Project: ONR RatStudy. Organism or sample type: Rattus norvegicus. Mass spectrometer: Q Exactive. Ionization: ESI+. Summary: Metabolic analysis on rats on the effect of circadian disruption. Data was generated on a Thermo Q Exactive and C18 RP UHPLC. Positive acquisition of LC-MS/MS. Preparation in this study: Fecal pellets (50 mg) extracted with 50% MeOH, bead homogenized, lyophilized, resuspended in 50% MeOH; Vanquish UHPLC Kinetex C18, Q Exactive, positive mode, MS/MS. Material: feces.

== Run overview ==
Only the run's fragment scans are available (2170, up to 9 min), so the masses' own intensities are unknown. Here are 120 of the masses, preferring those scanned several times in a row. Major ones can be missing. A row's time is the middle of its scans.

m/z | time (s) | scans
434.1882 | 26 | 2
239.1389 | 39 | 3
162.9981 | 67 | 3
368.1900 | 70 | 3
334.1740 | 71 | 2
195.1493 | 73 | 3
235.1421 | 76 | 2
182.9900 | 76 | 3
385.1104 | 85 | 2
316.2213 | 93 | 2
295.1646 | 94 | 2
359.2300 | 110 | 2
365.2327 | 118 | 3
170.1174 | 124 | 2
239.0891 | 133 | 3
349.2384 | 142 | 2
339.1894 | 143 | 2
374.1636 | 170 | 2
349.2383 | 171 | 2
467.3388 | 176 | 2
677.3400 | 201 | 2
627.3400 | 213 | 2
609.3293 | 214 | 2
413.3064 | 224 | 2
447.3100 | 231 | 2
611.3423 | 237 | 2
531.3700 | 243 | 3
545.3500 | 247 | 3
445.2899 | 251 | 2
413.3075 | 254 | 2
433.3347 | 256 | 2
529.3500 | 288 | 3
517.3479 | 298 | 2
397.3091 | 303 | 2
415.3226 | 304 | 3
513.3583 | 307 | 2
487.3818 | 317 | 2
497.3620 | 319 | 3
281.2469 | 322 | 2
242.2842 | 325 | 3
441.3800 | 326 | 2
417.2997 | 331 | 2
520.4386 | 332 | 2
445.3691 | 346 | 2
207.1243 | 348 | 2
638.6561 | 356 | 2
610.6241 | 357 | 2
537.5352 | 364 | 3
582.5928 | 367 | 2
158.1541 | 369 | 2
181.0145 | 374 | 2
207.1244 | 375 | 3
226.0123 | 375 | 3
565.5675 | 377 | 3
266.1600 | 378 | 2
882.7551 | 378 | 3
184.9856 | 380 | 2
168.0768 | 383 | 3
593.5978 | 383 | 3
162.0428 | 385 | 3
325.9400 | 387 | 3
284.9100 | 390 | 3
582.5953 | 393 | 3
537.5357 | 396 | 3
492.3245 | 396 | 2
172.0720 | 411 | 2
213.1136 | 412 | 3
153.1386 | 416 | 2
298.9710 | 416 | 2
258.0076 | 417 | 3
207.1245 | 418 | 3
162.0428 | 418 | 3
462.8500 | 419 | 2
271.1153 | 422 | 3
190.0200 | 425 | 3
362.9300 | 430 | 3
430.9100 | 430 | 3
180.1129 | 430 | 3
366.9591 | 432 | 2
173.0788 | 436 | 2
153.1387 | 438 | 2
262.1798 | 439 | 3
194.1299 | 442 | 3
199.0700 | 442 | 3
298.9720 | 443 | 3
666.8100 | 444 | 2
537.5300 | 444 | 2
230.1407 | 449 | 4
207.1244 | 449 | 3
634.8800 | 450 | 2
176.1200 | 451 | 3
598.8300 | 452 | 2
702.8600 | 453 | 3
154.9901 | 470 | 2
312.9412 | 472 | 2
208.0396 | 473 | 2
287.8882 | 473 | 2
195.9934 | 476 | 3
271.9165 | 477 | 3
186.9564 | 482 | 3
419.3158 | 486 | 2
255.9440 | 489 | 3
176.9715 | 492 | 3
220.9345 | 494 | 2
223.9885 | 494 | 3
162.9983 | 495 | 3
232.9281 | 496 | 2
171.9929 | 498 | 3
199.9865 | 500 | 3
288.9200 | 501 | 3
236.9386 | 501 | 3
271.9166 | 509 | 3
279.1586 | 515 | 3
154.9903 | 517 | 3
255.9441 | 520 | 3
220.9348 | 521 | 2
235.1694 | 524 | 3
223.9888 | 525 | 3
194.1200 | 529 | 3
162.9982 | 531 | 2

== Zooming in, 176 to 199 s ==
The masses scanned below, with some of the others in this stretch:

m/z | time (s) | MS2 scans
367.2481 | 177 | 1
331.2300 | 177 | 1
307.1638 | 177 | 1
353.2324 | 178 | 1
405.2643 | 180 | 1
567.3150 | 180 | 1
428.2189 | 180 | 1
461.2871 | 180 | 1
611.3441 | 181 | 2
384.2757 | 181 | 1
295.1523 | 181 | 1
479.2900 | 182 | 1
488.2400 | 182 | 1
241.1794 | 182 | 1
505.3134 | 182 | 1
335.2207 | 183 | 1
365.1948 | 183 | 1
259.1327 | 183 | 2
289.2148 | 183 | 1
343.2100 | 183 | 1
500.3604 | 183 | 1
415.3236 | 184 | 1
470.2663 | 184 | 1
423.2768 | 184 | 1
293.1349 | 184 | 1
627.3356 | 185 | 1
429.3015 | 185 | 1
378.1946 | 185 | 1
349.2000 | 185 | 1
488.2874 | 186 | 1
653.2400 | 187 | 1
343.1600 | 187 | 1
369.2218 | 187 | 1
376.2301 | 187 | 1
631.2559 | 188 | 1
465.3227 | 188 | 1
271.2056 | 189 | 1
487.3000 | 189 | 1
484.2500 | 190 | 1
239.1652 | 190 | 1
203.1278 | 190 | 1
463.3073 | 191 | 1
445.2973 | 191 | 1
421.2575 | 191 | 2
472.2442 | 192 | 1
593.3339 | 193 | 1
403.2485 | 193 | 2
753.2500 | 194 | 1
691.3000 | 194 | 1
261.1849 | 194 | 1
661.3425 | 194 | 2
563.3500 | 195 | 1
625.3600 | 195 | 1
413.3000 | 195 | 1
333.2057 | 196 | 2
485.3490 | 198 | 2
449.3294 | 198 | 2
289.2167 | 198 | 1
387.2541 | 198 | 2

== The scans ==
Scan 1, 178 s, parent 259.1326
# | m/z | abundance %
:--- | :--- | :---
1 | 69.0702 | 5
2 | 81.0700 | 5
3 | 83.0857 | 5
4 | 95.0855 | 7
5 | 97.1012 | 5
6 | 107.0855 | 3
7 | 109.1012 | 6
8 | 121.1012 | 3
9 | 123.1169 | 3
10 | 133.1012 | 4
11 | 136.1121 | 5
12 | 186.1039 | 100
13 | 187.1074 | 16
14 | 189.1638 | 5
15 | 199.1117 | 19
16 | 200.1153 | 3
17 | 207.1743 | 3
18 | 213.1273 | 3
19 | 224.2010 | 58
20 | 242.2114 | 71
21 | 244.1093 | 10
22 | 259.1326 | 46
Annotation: Ion C16H19O3+, likely [M+H]+ of C16H18O3; structure open.

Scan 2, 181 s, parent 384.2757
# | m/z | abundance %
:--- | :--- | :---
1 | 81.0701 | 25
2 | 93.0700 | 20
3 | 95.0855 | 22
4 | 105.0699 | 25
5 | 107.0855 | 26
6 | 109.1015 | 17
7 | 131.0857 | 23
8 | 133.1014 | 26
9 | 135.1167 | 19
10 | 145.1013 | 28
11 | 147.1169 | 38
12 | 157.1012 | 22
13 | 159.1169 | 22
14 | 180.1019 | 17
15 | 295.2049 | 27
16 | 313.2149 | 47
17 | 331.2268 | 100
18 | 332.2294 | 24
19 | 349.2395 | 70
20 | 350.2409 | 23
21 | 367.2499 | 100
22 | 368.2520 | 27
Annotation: Precursor loses NH3 to 367.2499, H2O + NH3 to 349.2395. Formula candidates: C21H38NO5+ 0.78. Top candidate: [M+NH4]+ of C21H34O5. Assuming C21H38NO5+: assigned ions: 367.2499 C21H35O5+, 349.2395 C21H33O4+, 331.2268 C21H31O3+, 313.2149 C21H29O2+, 295.2049 C21H27O+, 180.1019 C10H14NO2+, 159.1169 C12H15+, 157.1012 C12H13+, 147.1169 C11H15+, 145.1013 C11H13+, 135.1167 C10H15+, 133.1014 C10H13+, 131.0857 C10H11+, 109.1015 C8H13+, 107.0855 C8H11+, 105.0699 C8H9+, 95.0855 C7H11+, 93.0700 C7H9+, 81.0701 C6H9+. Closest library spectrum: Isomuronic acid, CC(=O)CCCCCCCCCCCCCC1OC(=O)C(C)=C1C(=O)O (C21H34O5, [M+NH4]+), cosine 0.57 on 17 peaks; too weak to name it. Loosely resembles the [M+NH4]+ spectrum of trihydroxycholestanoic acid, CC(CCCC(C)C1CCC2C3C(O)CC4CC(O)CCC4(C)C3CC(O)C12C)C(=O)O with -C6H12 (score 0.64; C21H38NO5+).

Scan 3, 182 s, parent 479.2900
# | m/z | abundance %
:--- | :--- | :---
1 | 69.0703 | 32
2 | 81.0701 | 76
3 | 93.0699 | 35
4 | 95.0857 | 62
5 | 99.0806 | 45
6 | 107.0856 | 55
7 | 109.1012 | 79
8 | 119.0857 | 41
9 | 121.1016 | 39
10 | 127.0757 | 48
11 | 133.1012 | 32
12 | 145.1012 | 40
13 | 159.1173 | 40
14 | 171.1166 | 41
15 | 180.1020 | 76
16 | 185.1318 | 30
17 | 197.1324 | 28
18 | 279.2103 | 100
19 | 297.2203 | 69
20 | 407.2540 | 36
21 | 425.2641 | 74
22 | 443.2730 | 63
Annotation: By mass alone: 171.1166 C13H15+, 159.1173 C12H15+, 145.1012 C11H13+, 133.1012 C10H13+, 127.0757 C7H11O2+, 121.1016 C9H13+, 119.0857 C9H11+, 109.1012 C8H13+, 107.0856 C8H11+, 95.0857 C7H11+, 93.0699 C7H9+, 81.0701 C6H9+, 69.0703 C5H9+.

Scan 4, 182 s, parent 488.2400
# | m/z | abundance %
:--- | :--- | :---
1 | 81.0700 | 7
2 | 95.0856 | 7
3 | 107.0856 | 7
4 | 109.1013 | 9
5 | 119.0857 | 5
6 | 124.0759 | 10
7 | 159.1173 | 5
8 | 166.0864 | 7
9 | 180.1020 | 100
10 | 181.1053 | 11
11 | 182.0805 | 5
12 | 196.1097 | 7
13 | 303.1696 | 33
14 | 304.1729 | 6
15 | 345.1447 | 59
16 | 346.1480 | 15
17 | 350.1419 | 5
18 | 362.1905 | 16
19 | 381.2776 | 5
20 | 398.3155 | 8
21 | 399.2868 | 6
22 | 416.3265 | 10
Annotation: Ion C25H34N3O7+, likely [M+H]+ of C25H33N3O7; structure open. A better scan would help confirm this.
Annotated peaks:
- 81.0700: C6H9+
- 95.0856: C7H11+
- 107.0856: C8H11+
- 109.1013: C8H13+
- 119.0857: C9H11+
- 124.0759: C7H10NO+
- 159.1173: C12H15+
- 166.0864: C9H12NO2+
- 180.1020: C10H14NO2+
- 182.0805: C9H12NO3+
- 303.1696: C17H23N2O3+ (C8H11NO4 lost)
- 345.1447: C18H21N2O5+ (C7H13NO2 lost)
- 362.1905: C15H28N3O7+ (C10H6 lost)

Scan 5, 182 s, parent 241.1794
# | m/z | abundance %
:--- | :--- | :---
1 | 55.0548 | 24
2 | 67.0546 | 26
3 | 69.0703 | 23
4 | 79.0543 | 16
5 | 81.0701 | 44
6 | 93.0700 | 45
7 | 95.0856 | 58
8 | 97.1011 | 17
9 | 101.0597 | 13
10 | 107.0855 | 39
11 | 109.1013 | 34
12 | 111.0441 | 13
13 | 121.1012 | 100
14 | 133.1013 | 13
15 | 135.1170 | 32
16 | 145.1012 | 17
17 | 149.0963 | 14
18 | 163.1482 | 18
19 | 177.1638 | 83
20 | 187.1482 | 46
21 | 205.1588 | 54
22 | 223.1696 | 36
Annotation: The ion is C14H25O3+.
Annotated peaks:
- 55.0548: C4H7+ (C10H18O3 lost)
- 67.0546: C5H7+ (C9H18O3 lost)
- 69.0703: C5H9+ (C9H16O3 lost)
- 79.0543: C6H7+ (C8H18O3 lost)
- 81.0701: C6H9+ (C8H16O3 lost)
- 93.0700: C7H9+ (C7H16O3 lost)
- 95.0856: C7H11+ (C7H14O3 lost)
- 97.1011: C7H13+ (C7H12O3 lost)
- 101.0597: C5H9O2+ (C9H16O lost)
- 107.0855: C8H11+ (C6H14O3 lost)
- 109.1013: C8H13+ (C6H12O3 lost)
- 111.0441: C6H7O2+ (C8H18O lost)
- 121.1012: C9H13+ (C5H12O3 lost)
- 135.1170: C10H15+ (C4H10O3 lost)
- 145.1012: C11H13+
- 163.1482: C12H19+ (C2H6O3 lost)
- 177.1638: C13H21+ (CH2O2 + H2O lost)
- 187.1482: C14H19+ (3 H2O lost)
- 205.1588: C14H21O+ (2 H2O lost)
- 223.1696: C14H23O2+ (H2O lost)

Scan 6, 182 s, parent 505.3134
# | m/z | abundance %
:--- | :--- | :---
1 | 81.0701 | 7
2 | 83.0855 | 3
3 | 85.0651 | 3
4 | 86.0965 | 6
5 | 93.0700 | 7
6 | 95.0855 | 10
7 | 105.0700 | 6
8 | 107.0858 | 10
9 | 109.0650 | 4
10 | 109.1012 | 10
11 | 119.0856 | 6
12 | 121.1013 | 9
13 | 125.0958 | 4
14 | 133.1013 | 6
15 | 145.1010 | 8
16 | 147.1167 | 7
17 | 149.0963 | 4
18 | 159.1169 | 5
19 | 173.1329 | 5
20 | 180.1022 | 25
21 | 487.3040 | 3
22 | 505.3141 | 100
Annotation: Precursor loses H2O to 487.3040. By mass alone: 173.1329 C13H17+, 159.1169 C12H15+, 147.1167 C11H15+, 145.1010 C11H13+, 133.1013 C10H13+, 121.1013 C9H13+, 119.0856 C9H11+, 109.1012 C8H13+, 107.0858 C8H11+, 105.0700 C8H9+, 95.0855 C7H11+, 93.0700 C7H9+, 86.0965 C5H12N+, 85.0651 C5H9O+, 83.0855 C6H11+, 81.0701 C6H9+. Formula candidates: C24H45N2O9+ 0.34.

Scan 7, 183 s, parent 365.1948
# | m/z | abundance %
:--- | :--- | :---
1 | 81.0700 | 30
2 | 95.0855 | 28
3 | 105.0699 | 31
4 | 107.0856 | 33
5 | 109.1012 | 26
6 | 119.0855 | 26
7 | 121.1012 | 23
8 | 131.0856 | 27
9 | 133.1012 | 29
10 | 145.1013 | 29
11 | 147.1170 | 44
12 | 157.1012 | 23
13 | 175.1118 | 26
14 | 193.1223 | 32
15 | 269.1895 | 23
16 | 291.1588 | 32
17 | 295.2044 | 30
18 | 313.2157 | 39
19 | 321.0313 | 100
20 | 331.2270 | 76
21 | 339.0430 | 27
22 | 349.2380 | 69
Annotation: Ion C20H29O6+, likely [M+H]+ of C20H28O6; structure open. A better scan would help confirm this.
Annotated peaks:
- 81.0700: C6H9+
- 95.0855: C7H11+
- 105.0699: C8H9+
- 107.0856: C8H11+
- 109.1012: C8H13+
- 119.0855: C9H11+
- 121.1012: C9H13+
- 131.0856: C10H11+
- 133.1012: C10H13+
- 145.1013: C11H13+
- 147.1170: C11H15+
- 157.1012: C12H13+
- 175.1118: C12H15O+ (C8H14O5 lost)
- 193.1223: C12H17O2+ (C8H12O4 lost)
- 269.1895: C19H25O+ (CH4O5 lost)
- 291.1588: C17H23O4+ (C3H6O2 lost)

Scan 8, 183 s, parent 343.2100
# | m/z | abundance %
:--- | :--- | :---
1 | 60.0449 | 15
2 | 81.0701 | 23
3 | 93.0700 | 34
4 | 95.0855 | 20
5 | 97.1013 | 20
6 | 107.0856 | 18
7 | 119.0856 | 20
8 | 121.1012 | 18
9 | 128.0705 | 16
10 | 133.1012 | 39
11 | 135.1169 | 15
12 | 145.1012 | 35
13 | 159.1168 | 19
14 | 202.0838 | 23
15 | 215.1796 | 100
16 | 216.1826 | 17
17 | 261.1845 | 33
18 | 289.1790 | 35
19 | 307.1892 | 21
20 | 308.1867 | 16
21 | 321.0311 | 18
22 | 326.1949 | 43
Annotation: Ion C18H31O6+, likely [M+H]+ of C18H30O6; structure open. A better scan would help confirm this.
Annotated peaks:
- 81.0701: C6H9+
- 93.0700: C7H9+
- 95.0855: C7H11+
- 97.1013: C7H13+
- 107.0856: C8H11+
- 119.0856: C9H11+
- 121.1012: C9H13+
- 133.1012: C10H13+
- 135.1169: C10H15+
- 145.1012: C11H13+
- 159.1168: C12H15+
- 215.1796: C16H23+
- 261.1845: C17H25O2+
- 289.1790: C18H25O3+ (3 H2O lost)
- 307.1892: C18H27O4+ (2 H2O lost)

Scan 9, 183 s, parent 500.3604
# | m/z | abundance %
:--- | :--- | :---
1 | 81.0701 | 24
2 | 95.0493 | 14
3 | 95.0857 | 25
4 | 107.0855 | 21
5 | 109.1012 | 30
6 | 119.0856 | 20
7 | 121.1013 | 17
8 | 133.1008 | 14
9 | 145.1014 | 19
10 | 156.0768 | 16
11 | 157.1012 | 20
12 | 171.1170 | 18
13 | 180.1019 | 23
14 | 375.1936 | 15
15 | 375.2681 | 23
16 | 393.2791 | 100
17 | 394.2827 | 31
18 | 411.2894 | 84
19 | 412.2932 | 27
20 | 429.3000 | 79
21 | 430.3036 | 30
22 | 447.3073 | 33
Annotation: The ion is C27H50NO7+.
Annotated peaks:
- 81.0701: C6H9+
- 95.0493: C6H7O+
- 95.0857: C7H11+
- 107.0855: C8H11+
- 109.1012: C8H13+
- 119.0856: C9H11+
- 121.1013: C9H13+
- 133.1008: C10H13+
- 145.1014: C11H13+
- 157.1012: C12H13+
- 171.1170: C13H15+
- 180.1019: C10H14NO2+
- 411.2894: C27H39O3+
- 429.3000: C27H41O4+

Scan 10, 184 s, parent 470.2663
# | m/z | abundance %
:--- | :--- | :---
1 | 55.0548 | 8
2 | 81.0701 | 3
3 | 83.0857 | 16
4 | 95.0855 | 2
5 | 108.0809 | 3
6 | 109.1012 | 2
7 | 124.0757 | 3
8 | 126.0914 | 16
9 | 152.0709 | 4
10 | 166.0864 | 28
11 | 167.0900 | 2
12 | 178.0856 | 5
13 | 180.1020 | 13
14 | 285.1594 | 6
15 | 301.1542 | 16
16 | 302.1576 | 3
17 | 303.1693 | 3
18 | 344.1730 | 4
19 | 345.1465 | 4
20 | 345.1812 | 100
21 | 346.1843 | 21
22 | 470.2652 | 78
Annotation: By mass alone: 83.0857 C6H11+, 55.0548 C4H7+.

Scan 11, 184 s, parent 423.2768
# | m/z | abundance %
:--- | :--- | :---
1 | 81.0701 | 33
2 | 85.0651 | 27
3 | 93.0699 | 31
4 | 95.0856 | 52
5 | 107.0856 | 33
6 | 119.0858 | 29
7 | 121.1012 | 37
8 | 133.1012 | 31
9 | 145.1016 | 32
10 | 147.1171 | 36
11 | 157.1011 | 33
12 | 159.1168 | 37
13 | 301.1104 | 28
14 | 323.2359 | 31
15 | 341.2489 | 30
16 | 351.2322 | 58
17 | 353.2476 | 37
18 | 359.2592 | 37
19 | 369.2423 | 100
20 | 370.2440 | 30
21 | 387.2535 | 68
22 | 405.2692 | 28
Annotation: Ion C24H39O6+, likely [M+H]+ of C24H38O6; structure open. A better scan would help confirm this.
Candidates for C24H38O6 [M+H]+, with the chance of each:
- CC(CCC(=O)O)C1CCC2C3C(O)CC4CC(O)CCC4(C)C3C(=O)C(O)C12C (0.11)
- CC(CCC(=O)O)C1CCC2C3C(=O)C(O)C4CC(O)CCC4(C)C3CC(O)C12C (0.08)
- not listed (0.81)
Annotated peaks:
- 81.0701: C6H9+
- 85.0651: C5H9O+
- 93.0699: C7H9+
- 95.0856: C7H11+
- 107.0856: C8H11+
- 119.0858: C9H11+
- 121.1012: C9H13+
- 133.1012: C10H13+
- 145.1016: C11H13+
- 147.1171: C11H15+
- 157.1011: C12H13+
- 159.1168: C12H15+
- 323.2359: C23H31O+
- 341.2489: C23H33O2+
- 351.2322: C24H31O2+
- 359.2592: C23H35O3+ (CH2O2 + H2O lost)
- 369.2423: C24H33O3+ (3 H2O lost)
- 387.2535: C24H35O4+ (2 H2O lost)

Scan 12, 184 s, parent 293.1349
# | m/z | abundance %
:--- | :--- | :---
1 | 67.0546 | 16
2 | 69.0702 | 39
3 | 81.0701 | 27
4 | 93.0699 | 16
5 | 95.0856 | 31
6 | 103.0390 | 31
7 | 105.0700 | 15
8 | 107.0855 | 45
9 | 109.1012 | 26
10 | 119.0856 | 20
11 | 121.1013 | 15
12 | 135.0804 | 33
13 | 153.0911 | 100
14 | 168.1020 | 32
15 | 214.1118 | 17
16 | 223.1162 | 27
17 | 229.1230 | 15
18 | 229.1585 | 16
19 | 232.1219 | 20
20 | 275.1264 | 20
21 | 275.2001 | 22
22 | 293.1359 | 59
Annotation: Formula candidates: C11H21N2O7+ 0.79. Top candidate: [M+H]+ of C11H20N2O7. Assuming C11H21N2O7+: fragments: 168.1020 C9H14NO2+, 153.0911 C9H13O2+, 135.0804 C9H11O+, 121.1013 C9H13+, 119.0856 C9H11+, 109.1012 C8H13+, 107.0855 C8H11+, 105.0700 C8H9+, 103.0390 C4H7O3+, 95.0856 C7H11+, 93.0699 C7H9+, 81.0701 C6H9+, 69.0702 C5H9+, 67.0546 C5H7+.

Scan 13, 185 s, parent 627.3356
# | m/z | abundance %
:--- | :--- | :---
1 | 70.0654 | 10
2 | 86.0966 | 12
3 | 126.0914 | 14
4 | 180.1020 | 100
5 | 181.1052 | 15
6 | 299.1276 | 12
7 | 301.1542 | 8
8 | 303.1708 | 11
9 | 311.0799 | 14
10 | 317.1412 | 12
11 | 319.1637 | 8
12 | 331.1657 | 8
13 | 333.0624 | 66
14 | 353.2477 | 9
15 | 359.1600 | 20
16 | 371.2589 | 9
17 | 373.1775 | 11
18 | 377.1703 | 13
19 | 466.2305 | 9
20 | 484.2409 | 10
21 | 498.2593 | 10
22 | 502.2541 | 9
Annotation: Tentative composition C33H47N4O8+.
Annotated peaks:
- 70.0654: C4H8N+
- 86.0966: C5H12N+
- 126.0914: C7H12NO+
- 180.1020: C10H14NO2+
- 301.1542: C17H21N2O3+
- 303.1708: C17H23N2O3+
- 311.0799: C20H11N2O2+
- 319.1637: C17H23N2O4+
- 331.1657: C18H23N2O4+
- 353.2477: C24H33O2+
- 359.1600: C19H23N2O5+
- 371.2589: C24H35O3+
- 373.1775: C20H25N2O5+
- 377.1703: C19H25N2O6+
- 498.2593: C27H36N3O6+ (C6H11NO2 lost)
- 502.2541: C26H36N3O7+ (C7H11NO lost)

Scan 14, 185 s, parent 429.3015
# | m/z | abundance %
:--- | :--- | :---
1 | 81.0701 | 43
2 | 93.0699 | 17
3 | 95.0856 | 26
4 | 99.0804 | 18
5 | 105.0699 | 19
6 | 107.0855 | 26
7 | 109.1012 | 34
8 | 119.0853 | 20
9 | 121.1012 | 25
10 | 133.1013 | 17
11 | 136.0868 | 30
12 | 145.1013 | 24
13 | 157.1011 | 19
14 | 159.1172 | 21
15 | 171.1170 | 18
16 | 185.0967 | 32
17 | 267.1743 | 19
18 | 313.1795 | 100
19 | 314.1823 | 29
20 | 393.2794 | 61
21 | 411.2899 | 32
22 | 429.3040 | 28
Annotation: The ion is C27H41O4+.
Candidates, with the chance of each:
- Ecdysone, CC(C(O)CCC(C)(C)O)C1CCC2(O)C3=CC(=O)C4CC(O)C(O)CC4(C)C3CCC12C as [M+H-2H2O]+ (0.06)
- CC1(C)CCC(C(C)(O)C2CCC3(O)C4=CC(=O)C5CC(O)CCC5(C)C4CCC23C)O1 as [M+H-H2O]+ (0.06)
- not listed (0.88)
Annotated peaks:
- 81.0701: C6H9+
- 93.0699: C7H9+
- 95.0856: C7H11+
- 99.0804: C6H11O+
- 105.0699: C8H9+
- 107.0855: C8H11+
- 109.1012: C8H13+
- 119.0853: C9H11+
- 121.1012: C9H13+
- 133.1013: C10H13+
- 145.1013: C11H13+
- 157.1011: C12H13+
- 159.1172: C12H15+
- 171.1170: C13H15+
- 185.0967: C13H13O+
- 267.1743: C19H23O+ (C8H18O3 lost)
- 313.1795: C20H25O3+ (C7H16O lost)
- 393.2794: C27H37O2+ (2 H2O lost)
- 411.2899: C27H39O3+ (H2O lost)
- 429.3040: C27H41O4+ (precursor)

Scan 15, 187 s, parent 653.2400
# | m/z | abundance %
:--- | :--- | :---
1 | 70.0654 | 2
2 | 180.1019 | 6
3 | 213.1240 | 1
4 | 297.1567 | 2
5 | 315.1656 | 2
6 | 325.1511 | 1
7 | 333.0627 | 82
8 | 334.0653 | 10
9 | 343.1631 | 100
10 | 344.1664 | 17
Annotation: Formula candidates: C26H41N2O17+ 0.16.

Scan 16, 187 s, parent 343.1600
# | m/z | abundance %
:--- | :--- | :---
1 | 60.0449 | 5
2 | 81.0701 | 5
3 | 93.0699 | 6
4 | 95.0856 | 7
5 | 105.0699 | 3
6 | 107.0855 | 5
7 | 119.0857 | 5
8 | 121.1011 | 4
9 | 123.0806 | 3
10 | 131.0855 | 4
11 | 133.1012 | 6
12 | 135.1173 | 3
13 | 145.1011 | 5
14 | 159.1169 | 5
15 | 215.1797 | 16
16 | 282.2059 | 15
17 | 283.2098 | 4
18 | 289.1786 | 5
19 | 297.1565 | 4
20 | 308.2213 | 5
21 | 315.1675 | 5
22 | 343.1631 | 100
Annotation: By mass alone: 135.1173 C10H15+, 133.1012 C10H13+, 131.0855 C10H11+, 121.1011 C9H13+, 119.0857 C9H11+, 107.0855 C8H11+, 105.0699 C8H9+, 95.0856 C7H11+, 93.0699 C7H9+, 81.0701 C6H9+, 60.0449 C2H6NO+.

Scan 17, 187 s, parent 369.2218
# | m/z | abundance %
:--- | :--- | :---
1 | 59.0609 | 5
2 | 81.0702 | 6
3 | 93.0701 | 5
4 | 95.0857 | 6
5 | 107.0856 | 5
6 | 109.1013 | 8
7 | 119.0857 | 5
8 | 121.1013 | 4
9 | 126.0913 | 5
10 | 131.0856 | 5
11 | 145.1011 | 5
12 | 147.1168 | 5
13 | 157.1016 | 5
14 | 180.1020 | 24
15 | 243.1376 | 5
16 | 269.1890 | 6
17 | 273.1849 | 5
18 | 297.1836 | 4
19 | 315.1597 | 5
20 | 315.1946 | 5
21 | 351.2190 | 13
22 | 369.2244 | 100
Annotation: By mass alone: 157.1016 C12H13+, 147.1168 C11H15+, 145.1011 C11H13+, 131.0856 C10H11+, 121.1013 C9H13+, 119.0857 C9H11+, 109.1013 C8H13+, 107.0856 C8H11+, 95.0857 C7H11+, 93.0701 C7H9+, 81.0702 C6H9+, 59.0609 C2H7N2+.

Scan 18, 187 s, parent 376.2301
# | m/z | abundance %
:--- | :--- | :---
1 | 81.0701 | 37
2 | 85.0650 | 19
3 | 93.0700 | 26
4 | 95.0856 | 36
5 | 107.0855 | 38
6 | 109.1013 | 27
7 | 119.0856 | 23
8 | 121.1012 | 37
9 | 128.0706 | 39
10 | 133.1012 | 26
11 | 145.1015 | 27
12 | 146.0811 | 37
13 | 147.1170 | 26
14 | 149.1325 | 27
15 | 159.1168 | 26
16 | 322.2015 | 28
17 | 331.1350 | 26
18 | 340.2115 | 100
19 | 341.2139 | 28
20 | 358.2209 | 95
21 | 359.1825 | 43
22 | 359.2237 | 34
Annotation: Ion C18H34NO7+, likely [M+H]+ of C18H33NO7; structure open.
Annotated peaks:
- 81.0701: C6H9+
- 85.0650: C5H9O+
- 93.0700: C7H9+
- 95.0856: C7H11+
- 107.0855: C8H11+
- 109.1013: C8H13+
- 119.0856: C9H11+
- 121.1012: C9H13+
- 128.0706: C6H10NO2+
- 133.1012: C10H13+
- 145.1015: C11H13+
- 146.0811: C6H12NO3+
- 147.1170: C11H15+
- 149.1325: C11H17+
- 159.1168: C12H15+
- 322.2015: C18H28NO4+ (3 H2O lost)
- 340.2115: C18H30NO5+ (2 H2O lost)
- 358.2209: C18H32NO6+ (H2O lost)

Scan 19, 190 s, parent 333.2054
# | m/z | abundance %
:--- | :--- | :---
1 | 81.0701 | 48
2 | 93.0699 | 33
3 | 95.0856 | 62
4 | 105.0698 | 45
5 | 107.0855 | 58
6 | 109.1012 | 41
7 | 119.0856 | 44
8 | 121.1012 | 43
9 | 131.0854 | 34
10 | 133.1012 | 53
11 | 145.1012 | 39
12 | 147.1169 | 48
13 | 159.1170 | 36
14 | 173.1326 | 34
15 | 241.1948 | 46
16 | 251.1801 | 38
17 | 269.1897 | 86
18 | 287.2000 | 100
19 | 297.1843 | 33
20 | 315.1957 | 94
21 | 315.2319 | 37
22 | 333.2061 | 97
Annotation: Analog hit: a known compound | C=C1CCC2C(C)(C(=O)O)CCCC2(C)C1CCC(=CCO)CO | [M+H-H2O]+ | delta +13.9793 | +O -H2. Ion formula C20H29O4+. The link is tentative.
Annotated peaks:
- 81.0701: C6H9+
- 93.0699: C7H9+
- 95.0856: C7H11+
- 105.0698: C8H9+
- 107.0855: C8H11+
- 109.1012: C8H13+
- 119.0856: C9H11+
- 121.1012: C9H13+
- 131.0854: C10H11+
- 133.1012: C10H13+
- 145.1012: C11H13+ (C9H16O4 lost)
- 147.1169: C11H15+ (C9H14O4 lost)
- 159.1170: C12H15+ (C8H14O4 lost)
- 173.1326: C13H17+ (C7H12O4 lost)
- 269.1897: C19H25O+ (CH2O2 + H2O lost)
- 287.2000: C19H27O2+ (CH2O2 lost)
- 297.1843: C20H25O2+ (2 H2O lost)
- 315.1957: C20H27O3+ (H2O lost)
- 333.2061: C20H29O4+ (precursor)

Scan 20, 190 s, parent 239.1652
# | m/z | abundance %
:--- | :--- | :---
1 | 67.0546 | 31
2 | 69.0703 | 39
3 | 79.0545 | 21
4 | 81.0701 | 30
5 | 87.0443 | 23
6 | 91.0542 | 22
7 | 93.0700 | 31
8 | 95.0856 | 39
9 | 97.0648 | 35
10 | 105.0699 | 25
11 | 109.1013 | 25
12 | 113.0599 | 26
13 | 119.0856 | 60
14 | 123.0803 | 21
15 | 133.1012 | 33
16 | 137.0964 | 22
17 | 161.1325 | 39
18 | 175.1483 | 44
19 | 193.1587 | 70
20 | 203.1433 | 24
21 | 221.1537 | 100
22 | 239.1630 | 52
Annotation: Level 3: related to the [M+H]+ ion of 1-methyl-4-(6-methylhept-5-en-2-yl)-2,3-dioxabicyclo[2.2.2]oct-5-ene, CC(C)=CCCC(C)C12C=CC(C)(CC1)OO2, with +O -CH2 (+1.9793 Da). Ion C14H23O3+, neutral C14H22O3. The scaffold is a hypothesis.
Annotated peaks:
- 67.0546: C5H7+ (C9H16O3 lost)
- 69.0703: C5H9+ (C9H14O3 lost)
- 79.0545: C6H7+ (C8H16O3 lost)
- 81.0701: C6H9+ (C8H14O3 lost)
- 87.0443: C4H7O2+ (C10H16O lost)
- 91.0542: C7H7+ (C7H16O3 lost)
- 93.0700: C7H9+ (C7H14O3 lost)
- 95.0856: C7H11+ (C7H12O3 lost)
- 97.0648: C6H9O+ (C8H14O2 lost)
- 105.0699: C8H9+ (C6H14O3 lost)
- 109.1013: C8H13+ (C6H10O3 lost)
- 113.0599: C6H9O2+ (C8H14O lost)
- 119.0856: C9H11+ (C5H12O3 lost)
- 123.0803: C8H11O+ (C6H12O2 lost)
- 133.1012: C10H13+ (C4H10O3 lost)
- 137.0964: C9H13O+ (C5H10O2 lost)
- 161.1325: C12H17+ (C2H6O3 lost)
- 175.1483: C13H19+ (CH2O2 + H2O lost)
- 193.1587: C13H21O+ (CH2O2 lost)
- 203.1433: C14H19O+ (2 H2O lost)
- 221.1537: C14H21O2+ (H2O lost)
- 239.1630: C14H23O3+ (precursor)

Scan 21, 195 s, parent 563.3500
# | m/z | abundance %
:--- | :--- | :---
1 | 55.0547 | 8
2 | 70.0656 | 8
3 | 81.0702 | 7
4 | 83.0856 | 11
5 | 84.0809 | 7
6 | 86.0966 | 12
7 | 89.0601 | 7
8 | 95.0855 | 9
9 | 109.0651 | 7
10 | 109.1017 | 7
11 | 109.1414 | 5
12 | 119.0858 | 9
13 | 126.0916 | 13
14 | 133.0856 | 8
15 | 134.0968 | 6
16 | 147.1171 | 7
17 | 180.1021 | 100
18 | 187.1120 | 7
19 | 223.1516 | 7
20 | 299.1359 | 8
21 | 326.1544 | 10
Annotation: By mass alone: 147.1171 C11H15+, 134.0968 C9H12N+, 119.0858 C9H11+, 109.1017 C8H13+, 95.0855 C7H11+, 89.0601 C4H9O2+, 86.0966 C5H12N+, 84.0809 C5H10N+, 83.0856 C6H11+, 81.0702 C6H9+, 70.0656 C4H8N+, 55.0547 C4H7+.

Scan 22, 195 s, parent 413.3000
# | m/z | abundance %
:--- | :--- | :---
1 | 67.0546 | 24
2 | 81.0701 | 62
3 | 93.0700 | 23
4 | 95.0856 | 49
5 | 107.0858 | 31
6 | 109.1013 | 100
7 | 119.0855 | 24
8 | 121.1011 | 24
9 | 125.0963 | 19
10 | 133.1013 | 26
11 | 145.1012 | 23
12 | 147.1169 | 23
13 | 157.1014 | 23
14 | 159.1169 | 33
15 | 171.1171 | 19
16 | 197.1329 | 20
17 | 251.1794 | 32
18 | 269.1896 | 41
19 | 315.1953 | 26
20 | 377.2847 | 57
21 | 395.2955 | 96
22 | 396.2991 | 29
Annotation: By mass alone: 171.1171 C13H15+, 159.1169 C12H15+, 157.1014 C12H13+, 147.1169 C11H15+, 145.1012 C11H13+, 133.1013 C10H13+, 121.1011 C9H13+, 119.0855 C9H11+, 109.1013 C8H13+, 107.0858 C8H11+, 95.0856 C7H11+, 93.0700 C7H9+, 81.0701 C6H9+, 67.0546 C5H7+.

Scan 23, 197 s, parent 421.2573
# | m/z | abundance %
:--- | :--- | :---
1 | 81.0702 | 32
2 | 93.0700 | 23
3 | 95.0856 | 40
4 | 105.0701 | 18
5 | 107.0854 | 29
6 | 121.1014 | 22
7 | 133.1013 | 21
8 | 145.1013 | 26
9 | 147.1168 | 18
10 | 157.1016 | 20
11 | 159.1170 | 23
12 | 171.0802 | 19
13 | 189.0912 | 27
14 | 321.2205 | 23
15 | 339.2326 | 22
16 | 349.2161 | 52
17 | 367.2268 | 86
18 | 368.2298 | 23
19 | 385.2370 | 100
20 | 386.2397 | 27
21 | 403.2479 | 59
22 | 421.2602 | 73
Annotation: Level 3: related to the [M+H]+ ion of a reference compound, CC(CCC(=O)O)C1CCC2C3C(=O)C(O)C4CC(O)CCC4(C)C3CCC12C, with +O -H2 (+13.9793 Da). That gives C24H36O6 ([M+H]+). The link is tentative.
Annotated peaks:
- 81.0702: C6H9+
- 93.0700: C7H9+
- 95.0856: C7H11+
- 105.0701: C8H9+
- 107.0854: C8H11+
- 121.1014: C9H13+
- 133.1013: C10H13+
- 145.1013: C11H13+
- 147.1168: C11H15+
- 157.1016: C12H13+
- 159.1170: C12H15+
- 171.0802: C12H11O+
- 189.0912: C12H13O2+
- 321.2205: C23H29O+
- 339.2326: C23H31O2+
- 349.2161: C24H29O2+
- 367.2268: C24H31O3+ (3 H2O lost)
- 385.2370: C24H33O4+ (2 H2O lost)
- 403.2479: C24H35O5+ (H2O lost)
- 421.2602: C24H37O6+ (precursor)

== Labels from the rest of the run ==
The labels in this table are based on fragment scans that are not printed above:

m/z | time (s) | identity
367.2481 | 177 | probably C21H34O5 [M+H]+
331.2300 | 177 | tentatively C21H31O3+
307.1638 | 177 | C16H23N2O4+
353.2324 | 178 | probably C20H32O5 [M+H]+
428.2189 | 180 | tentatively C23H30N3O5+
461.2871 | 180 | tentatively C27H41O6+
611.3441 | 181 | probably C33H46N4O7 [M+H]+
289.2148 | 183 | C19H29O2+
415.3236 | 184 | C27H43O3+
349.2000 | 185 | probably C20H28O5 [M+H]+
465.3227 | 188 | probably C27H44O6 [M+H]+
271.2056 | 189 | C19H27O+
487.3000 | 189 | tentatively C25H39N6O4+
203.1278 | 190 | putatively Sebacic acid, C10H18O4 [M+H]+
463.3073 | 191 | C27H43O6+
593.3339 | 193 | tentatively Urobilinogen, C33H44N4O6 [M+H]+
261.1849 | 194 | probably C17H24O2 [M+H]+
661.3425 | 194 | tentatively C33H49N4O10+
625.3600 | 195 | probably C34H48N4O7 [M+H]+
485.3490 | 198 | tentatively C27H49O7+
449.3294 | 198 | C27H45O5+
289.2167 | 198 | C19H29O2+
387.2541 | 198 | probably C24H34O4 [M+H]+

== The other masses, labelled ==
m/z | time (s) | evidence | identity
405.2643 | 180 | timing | probably [M+H-H2O]+ of the molecule that gives 423.2768 (C24H38O6)
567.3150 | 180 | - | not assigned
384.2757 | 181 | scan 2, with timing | probably [M+NH4]+ of the molecule that gives 367.2481 (C21H34O5)
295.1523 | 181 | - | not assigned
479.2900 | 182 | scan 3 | not assigned
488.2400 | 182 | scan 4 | probably C25H33N3O7 [M+H]+
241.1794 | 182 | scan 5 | C14H25O3+
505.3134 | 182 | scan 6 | not assigned
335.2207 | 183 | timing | probably [M+H-H2O]+ of the molecule that gives 353.2324 (C20H32O5)
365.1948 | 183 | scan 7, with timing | probably C20H28O6 [M+H]+, though it may just be [M+Na]+ of the molecule that gives 343.2100 (C18H30O6)
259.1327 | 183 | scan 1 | probably C16H18O3 [M+H]+
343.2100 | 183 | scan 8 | probably C18H30O6 [M+H]+
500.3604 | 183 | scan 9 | C27H50NO7+
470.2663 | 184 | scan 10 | not assigned
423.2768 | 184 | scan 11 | probably C24H38O6 [M+H]+
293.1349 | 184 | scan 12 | not assigned
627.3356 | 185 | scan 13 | tentatively C33H47N4O8+
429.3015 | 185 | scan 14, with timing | probably [M+H-2H2O]+ of the molecule that gives 465.3227 (C27H44O6)
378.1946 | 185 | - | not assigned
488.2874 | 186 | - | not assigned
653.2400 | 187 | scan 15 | not assigned
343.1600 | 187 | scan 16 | not assigned
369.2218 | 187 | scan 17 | not assigned
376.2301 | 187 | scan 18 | probably C18H33NO7 [M+H]+
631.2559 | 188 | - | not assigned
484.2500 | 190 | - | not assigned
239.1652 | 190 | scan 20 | probably C14H22O3 [M+H]+
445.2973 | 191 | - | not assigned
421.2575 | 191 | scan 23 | probably C24H36O6 [M+H]+
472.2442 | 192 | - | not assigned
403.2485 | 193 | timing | probably [M+H-H2O]+ of the molecule that gives 421.2575 (C24H36O6)
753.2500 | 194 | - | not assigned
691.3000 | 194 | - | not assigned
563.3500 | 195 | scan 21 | not assigned
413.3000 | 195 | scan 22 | not assigned
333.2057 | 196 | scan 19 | C20H29O4+

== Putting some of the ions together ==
- At 177 s, 2 masses probably come from one molecule, C21H34O5: 367.2481 [M+H]+ and 384.2757 [M+NH4]+.
- At 178 s, 2 masses probably come from one molecule, C20H32O5: 353.2324 [M+H]+ and 335.2207 [M+H-H2O]+.
- At 184 s, 2 masses probably come from one molecule, C24H38O6: 423.2768 [M+H]+ and 405.2643 [M+H-H2O]+.
- At 188 s, 2 masses probably come from one molecule, C27H44O6: 465.3227 [M+H]+ and 429.3015 [M+H-2H2O]+.
- At 191 s, 2 masses probably come from one molecule, C24H36O6: 421.2575 [M+H]+ and 403.2485 [M+H-H2O]+.